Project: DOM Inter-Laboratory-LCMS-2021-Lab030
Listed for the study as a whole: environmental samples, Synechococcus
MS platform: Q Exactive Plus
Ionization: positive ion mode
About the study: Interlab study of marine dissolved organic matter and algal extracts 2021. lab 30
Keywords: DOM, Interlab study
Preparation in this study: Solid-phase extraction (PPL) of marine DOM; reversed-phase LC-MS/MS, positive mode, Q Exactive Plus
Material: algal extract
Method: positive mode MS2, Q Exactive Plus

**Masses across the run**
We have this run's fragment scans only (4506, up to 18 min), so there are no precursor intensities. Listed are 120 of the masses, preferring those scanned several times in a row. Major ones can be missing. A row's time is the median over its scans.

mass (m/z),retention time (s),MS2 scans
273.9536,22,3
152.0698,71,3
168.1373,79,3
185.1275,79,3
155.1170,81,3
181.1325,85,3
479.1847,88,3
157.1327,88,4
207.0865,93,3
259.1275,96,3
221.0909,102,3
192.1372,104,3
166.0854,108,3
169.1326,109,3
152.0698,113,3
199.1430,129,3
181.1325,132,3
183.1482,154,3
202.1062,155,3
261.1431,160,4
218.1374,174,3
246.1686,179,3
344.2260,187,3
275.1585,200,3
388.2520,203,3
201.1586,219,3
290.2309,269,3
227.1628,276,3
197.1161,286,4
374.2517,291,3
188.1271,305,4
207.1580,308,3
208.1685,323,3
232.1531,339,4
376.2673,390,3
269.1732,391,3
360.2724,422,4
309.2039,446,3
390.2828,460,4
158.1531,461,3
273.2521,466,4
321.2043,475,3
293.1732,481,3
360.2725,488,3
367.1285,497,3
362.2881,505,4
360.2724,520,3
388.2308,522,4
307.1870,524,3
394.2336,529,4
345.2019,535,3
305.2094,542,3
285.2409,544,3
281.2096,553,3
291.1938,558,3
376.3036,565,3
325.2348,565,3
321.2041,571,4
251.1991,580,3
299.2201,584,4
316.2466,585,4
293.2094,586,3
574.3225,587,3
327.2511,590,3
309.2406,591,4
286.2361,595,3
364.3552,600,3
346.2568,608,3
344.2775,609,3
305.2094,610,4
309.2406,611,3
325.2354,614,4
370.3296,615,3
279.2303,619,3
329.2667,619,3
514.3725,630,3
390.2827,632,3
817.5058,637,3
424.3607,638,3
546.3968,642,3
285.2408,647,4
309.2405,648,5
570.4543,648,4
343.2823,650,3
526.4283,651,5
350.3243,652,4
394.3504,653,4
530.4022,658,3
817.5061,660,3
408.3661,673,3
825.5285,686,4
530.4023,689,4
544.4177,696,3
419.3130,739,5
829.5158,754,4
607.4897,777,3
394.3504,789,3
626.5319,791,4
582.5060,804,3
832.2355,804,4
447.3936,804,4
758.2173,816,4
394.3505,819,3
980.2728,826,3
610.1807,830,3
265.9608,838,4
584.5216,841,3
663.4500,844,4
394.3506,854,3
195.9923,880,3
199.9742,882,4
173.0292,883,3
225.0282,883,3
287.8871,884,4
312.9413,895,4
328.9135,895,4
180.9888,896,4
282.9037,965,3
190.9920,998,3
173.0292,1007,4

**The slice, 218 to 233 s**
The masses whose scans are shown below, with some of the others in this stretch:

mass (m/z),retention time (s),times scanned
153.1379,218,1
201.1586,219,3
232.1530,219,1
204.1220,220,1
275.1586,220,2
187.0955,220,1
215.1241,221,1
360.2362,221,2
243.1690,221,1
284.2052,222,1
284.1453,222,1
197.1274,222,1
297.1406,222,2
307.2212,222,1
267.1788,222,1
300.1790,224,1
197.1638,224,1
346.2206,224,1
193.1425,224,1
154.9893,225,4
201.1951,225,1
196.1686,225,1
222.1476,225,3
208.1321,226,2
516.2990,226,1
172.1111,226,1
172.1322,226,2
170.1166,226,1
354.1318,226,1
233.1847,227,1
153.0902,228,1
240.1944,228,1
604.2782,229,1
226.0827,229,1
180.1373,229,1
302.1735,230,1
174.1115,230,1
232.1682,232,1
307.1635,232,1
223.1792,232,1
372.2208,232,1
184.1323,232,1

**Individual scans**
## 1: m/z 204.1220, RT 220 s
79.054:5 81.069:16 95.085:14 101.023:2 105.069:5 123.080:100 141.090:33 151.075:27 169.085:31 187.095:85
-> Assigned ions: 187.095 C9H15O4+, 169.085 C9H13O3+, 151.075 C9H11O2+, 141.090 C8H13O2+, 123.080 C8H11O+, 81.069 C6H9+. Ion formula C9H18NO4+; adduct and structure open.

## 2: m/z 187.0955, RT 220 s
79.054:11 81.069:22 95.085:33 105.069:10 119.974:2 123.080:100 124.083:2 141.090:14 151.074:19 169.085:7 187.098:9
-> Ion formula C9H15O4+; adduct and structure open.

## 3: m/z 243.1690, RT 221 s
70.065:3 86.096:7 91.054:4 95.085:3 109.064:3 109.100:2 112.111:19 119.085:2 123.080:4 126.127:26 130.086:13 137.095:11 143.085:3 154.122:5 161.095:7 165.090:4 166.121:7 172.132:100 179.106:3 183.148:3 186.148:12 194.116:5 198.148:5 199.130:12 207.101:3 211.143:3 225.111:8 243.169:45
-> Assigned product ions: 186.148 C10H20NO2+, 172.132 C9H18NO2+, 137.095 C9H13O+, 130.086 C6H12NO2+, 126.127 C8H16N+, 112.111 C7H14N+. C12H23N2O3+; most likely C12H22N2O3 as [M+H]+. No structure assigned. Likely class: Carboxylic acids and derivatives.

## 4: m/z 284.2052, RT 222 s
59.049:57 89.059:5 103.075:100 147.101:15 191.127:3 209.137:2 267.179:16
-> Mass differences fit NH3 to 267.179. Assigned ions: 267.179 C12H27O6+, 147.101 C7H15O3+, 103.075 C5H11O2+, 59.049 C3H7O+. Likely 2,5,8,11,14,17-Hexaoxaoctadecane, COCCOCCOCCOCCOCCOC (C12H26O6, [M+NH4]+). Likely class: Organooxygen compounds.
Chance of each structure for C12H26O6 [M+NH4]+:
2,5,8,11,14,17-Hexaoxaoctadecane, COCCOCCOCCOCCOCCOC (0.86)
other (0.14)

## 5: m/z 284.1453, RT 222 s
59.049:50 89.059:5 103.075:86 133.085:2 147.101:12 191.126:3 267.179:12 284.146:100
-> C12H23NNaO5+; most likely C12H23NO5 as [M+Na]+. No structure assigned. Likely class: Fatty Acyls. Another ion of the same compound would help confirm this.

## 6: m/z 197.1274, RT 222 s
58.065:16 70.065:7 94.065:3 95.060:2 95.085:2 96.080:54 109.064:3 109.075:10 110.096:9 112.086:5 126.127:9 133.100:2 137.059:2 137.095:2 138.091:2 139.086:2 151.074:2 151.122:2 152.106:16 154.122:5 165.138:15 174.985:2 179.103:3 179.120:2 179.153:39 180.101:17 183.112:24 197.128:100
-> Mass differences fit NH3 to 180.101, CH3NO to 152.106. Fragments: 183.112 C9H15N2O2+, 180.101 C10H14NO2+, 96.080 C6H10N+. C10H17N2O2+; most likely C10H16N2O2 as [M+H]+. No structure assigned.

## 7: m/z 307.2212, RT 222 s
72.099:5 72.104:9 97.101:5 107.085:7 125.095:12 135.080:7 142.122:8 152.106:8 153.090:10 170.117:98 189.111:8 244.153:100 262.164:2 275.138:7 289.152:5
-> Fragments with one fitting formula: 142.122 C8H16NO+, 107.085 C8H11+. Formula: undetermined. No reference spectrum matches.

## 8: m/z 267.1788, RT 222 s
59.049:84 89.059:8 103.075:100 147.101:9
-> Appears at about the same time as scan 4, and the two masses fit one molecule, C12H26O6, as [M+NH4]+ there and [M+H]+ here. The ion is then C12H27O6+.

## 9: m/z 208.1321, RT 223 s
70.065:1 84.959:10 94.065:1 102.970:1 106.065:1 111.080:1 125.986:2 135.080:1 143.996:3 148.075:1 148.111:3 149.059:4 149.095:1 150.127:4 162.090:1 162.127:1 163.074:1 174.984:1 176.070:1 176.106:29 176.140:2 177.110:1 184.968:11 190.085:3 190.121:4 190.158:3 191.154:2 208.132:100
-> Fragments: 190.121 C12H16NO+, 176.106 C11H14NO+, 150.127 C10H16N+, 149.059 C9H9O2+. Ion formula C12H18NO2+; adduct and structure open.

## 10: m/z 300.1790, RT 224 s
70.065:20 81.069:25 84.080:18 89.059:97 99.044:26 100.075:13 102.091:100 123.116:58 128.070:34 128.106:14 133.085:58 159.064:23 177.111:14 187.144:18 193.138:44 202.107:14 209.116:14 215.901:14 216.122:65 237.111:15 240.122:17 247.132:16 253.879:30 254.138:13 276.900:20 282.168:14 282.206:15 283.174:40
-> Assigned ions: 216.122 C10H18NO4+, 89.059 C4H9O2+. Ion formula C15H26NO5+; adduct and structure open.

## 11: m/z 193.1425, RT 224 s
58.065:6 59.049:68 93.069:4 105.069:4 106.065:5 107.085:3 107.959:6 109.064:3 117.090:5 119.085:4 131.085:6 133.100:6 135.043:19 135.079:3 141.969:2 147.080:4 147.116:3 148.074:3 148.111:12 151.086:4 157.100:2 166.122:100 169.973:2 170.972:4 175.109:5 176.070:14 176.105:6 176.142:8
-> Ion formula probably C9H21O4+. This spectrum alone may not be enough to confirm it. Some main peaks are unassigned, so the spectrum may be mixed.

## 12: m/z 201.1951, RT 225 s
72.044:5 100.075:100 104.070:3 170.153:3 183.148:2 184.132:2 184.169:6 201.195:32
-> Assigned product ions: 184.169 C11H22NO+, 100.075 C5H10NO+, 72.044 C3H6NO+. C11H25N2O+; most likely C11H24N2O as [M+H]+. No structure assigned.
Chance of each structure for C11H24N2O [M+H]+:
CCCCCCNCCCNC(C)=O (in silico) (0.12)
CCC(C)C(C)NCCCNC(C)=O (in silico) (0.05)
other (0.83)

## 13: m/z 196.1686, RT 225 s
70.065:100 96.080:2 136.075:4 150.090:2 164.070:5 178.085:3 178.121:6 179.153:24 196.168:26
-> Ion formula probably C12H22NO+.

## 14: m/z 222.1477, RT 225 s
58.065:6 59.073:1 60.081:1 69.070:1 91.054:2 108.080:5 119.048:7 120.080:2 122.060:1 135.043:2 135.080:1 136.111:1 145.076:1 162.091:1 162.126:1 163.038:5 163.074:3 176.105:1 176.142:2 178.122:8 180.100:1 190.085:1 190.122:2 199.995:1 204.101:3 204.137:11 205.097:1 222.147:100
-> Fragment formulas: 204.137 C13H18NO+, 178.122 C11H16NO+, 163.074 C10H11O2+, 119.048 C8H7O+, 108.080 C7H10N+, 58.065 C3H8N+. Ion formula C13H20NO2+; adduct and structure open.

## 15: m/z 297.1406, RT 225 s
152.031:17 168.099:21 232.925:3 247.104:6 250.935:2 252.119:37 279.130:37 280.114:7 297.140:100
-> Fragments: 280.114 C12H19NNaO5+, 279.130 C12H20N2NaO4+, 252.119 C11H19NNaO4+, 168.099 C7H15NNaO2+, 152.031 C5H7NNaO3+. C12H22N2NaO5+; most likely C12H22N2O5 as [M+Na]+. No structure assigned. Likely class: Carboxylic acids and derivatives.
Chance of each structure for C12H22N2O5 [M+Na]+:
7-[[(4S)-4-amino-4-carboxybutanoyl]amino]heptanoic acid, NC(CCC(=O)NCCCCCCC(=O)O)C(=O)O (0.17)
COC(=O)CCCCCNC(=O)CCC(N)C(=O)O (in silico) (0.04)
other (0.79)

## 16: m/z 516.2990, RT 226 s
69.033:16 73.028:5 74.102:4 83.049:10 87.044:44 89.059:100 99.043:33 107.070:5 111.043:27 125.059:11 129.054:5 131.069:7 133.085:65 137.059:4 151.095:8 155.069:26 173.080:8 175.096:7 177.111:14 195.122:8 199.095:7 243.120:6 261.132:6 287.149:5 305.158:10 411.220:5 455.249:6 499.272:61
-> Mass differences fit NH3 to 499.272. Fragments: 133.085 C6H13O3+, 89.059 C4H9O2+. Ion formula probably C22H46NO12+.
Chance of each structure for C22H42O12 [M+NH4]+:
OCCOCCOCCOCCOC1COC2C(OCCOCCOCCOCCO)COC12 (0.28)
O=C(CCCCC(=O)OCCOCCOCCOCCO)OCCOCCOCCOCCO (0.06)
OCCOCCOCCOCCOCCOC1COC2C(OCCOCCOCCO)COC12 (in silico) (0.03)
other (0.63)

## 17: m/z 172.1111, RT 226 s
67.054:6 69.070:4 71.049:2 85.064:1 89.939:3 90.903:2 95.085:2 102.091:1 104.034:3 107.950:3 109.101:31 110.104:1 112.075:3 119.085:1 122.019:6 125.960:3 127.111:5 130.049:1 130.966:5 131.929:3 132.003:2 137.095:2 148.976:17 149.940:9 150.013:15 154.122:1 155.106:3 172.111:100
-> Ion formula probably C12H14N+. This spectrum alone may not be enough to confirm it.

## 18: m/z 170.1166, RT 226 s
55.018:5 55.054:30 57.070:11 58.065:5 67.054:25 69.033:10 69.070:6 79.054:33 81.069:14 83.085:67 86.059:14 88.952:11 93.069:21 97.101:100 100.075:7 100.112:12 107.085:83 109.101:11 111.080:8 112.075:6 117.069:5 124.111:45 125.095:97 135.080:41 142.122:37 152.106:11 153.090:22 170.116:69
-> Assigned product ions: 125.095 C8H13O+, 97.101 C7H13+. Ion formula C9H16NO2+; adduct and structure open.

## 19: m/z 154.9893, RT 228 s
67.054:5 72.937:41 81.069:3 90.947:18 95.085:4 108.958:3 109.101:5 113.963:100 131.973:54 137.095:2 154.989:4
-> Likely inorganic or metal-containing ion.

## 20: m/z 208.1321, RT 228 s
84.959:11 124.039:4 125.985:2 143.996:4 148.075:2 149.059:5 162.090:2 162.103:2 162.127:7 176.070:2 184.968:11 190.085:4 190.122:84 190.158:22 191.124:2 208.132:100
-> Fragment formulas: 190.122 C12H16NO+, 162.127 C11H16N+, 149.059 C9H9O2+. Ion formula C12H18NO2+; adduct and structure open.

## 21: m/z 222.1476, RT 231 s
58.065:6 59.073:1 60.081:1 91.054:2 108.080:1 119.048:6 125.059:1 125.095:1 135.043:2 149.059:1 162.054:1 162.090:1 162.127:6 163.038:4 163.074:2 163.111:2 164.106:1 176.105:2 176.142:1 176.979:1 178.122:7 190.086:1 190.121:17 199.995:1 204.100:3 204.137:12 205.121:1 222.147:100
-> Assigned ions: 204.137 C13H18NO+, 190.121 C12H16NO+. Ion formula C13H20NO2+; adduct and structure open.

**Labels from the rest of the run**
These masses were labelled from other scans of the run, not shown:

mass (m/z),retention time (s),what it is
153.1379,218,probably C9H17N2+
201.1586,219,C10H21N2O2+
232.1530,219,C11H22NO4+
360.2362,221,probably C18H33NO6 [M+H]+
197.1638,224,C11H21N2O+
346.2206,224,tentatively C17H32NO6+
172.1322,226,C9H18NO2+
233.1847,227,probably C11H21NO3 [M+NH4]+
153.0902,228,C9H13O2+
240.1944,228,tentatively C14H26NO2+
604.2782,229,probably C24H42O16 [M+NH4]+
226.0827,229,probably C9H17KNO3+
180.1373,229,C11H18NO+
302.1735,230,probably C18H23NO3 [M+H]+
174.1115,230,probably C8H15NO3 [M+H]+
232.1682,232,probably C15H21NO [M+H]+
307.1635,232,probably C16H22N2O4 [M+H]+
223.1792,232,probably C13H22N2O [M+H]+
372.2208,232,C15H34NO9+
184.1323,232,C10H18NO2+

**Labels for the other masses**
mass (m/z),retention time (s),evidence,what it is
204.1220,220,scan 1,C9H18NO4+
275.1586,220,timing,probably [M+H]+ of the molecule that gives 297.1406 (C12H22N2O5)
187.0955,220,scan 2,C9H15O4+
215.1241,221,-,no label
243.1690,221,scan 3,probably C12H22N2O3 [M+H]+
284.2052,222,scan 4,"likely 2,5,8,11,14,17-Hexaoxaoctadecane, C12H26O6 [M+NH4]+, usually a lab contaminant"
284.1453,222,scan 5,probably C12H23NO5 [M+Na]+
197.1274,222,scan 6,probably C10H16N2O2 [M+H]+
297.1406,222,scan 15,probably C12H22N2O5 [M+Na]+
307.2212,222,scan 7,no label
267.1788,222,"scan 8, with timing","probably [M+H]+ of the molecule that gives 284.2052 (likely 2,5,8,11,14,17-Hexaoxaoctadecane), usually a lab contaminant"
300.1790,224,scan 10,C15H26NO5+
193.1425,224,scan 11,tentatively C9H21O4+ (the spectrum may be mixed)
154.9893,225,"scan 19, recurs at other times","probably an inorganic or metal-containing ion (perhaps background, or a peak's tail)"
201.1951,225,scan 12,probably C11H24N2O [M+H]+
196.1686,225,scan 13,tentatively C12H22NO+
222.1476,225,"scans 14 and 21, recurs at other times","C13H20NO2+ (perhaps background, or a peak's tail)"
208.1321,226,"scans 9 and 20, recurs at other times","C12H18NO2+ (perhaps background, or a peak's tail)"
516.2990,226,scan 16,tentatively C22H46NO12+
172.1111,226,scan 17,tentatively C12H14N+
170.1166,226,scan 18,C9H16NO2+
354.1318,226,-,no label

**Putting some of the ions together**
- At 222 s, 2 masses probably come from one molecule, likely 2,5,8,11,14,17-Hexaoxaoctadecane (C12H26O6), usually a lab contaminant: 284.2052 [M+NH4]+ and 267.1788 [M+H]+.
- At 222 s, 2 masses probably come from one molecule, C12H22N2O5: 297.1406 [M+Na]+ and 275.1586 [M+H]+.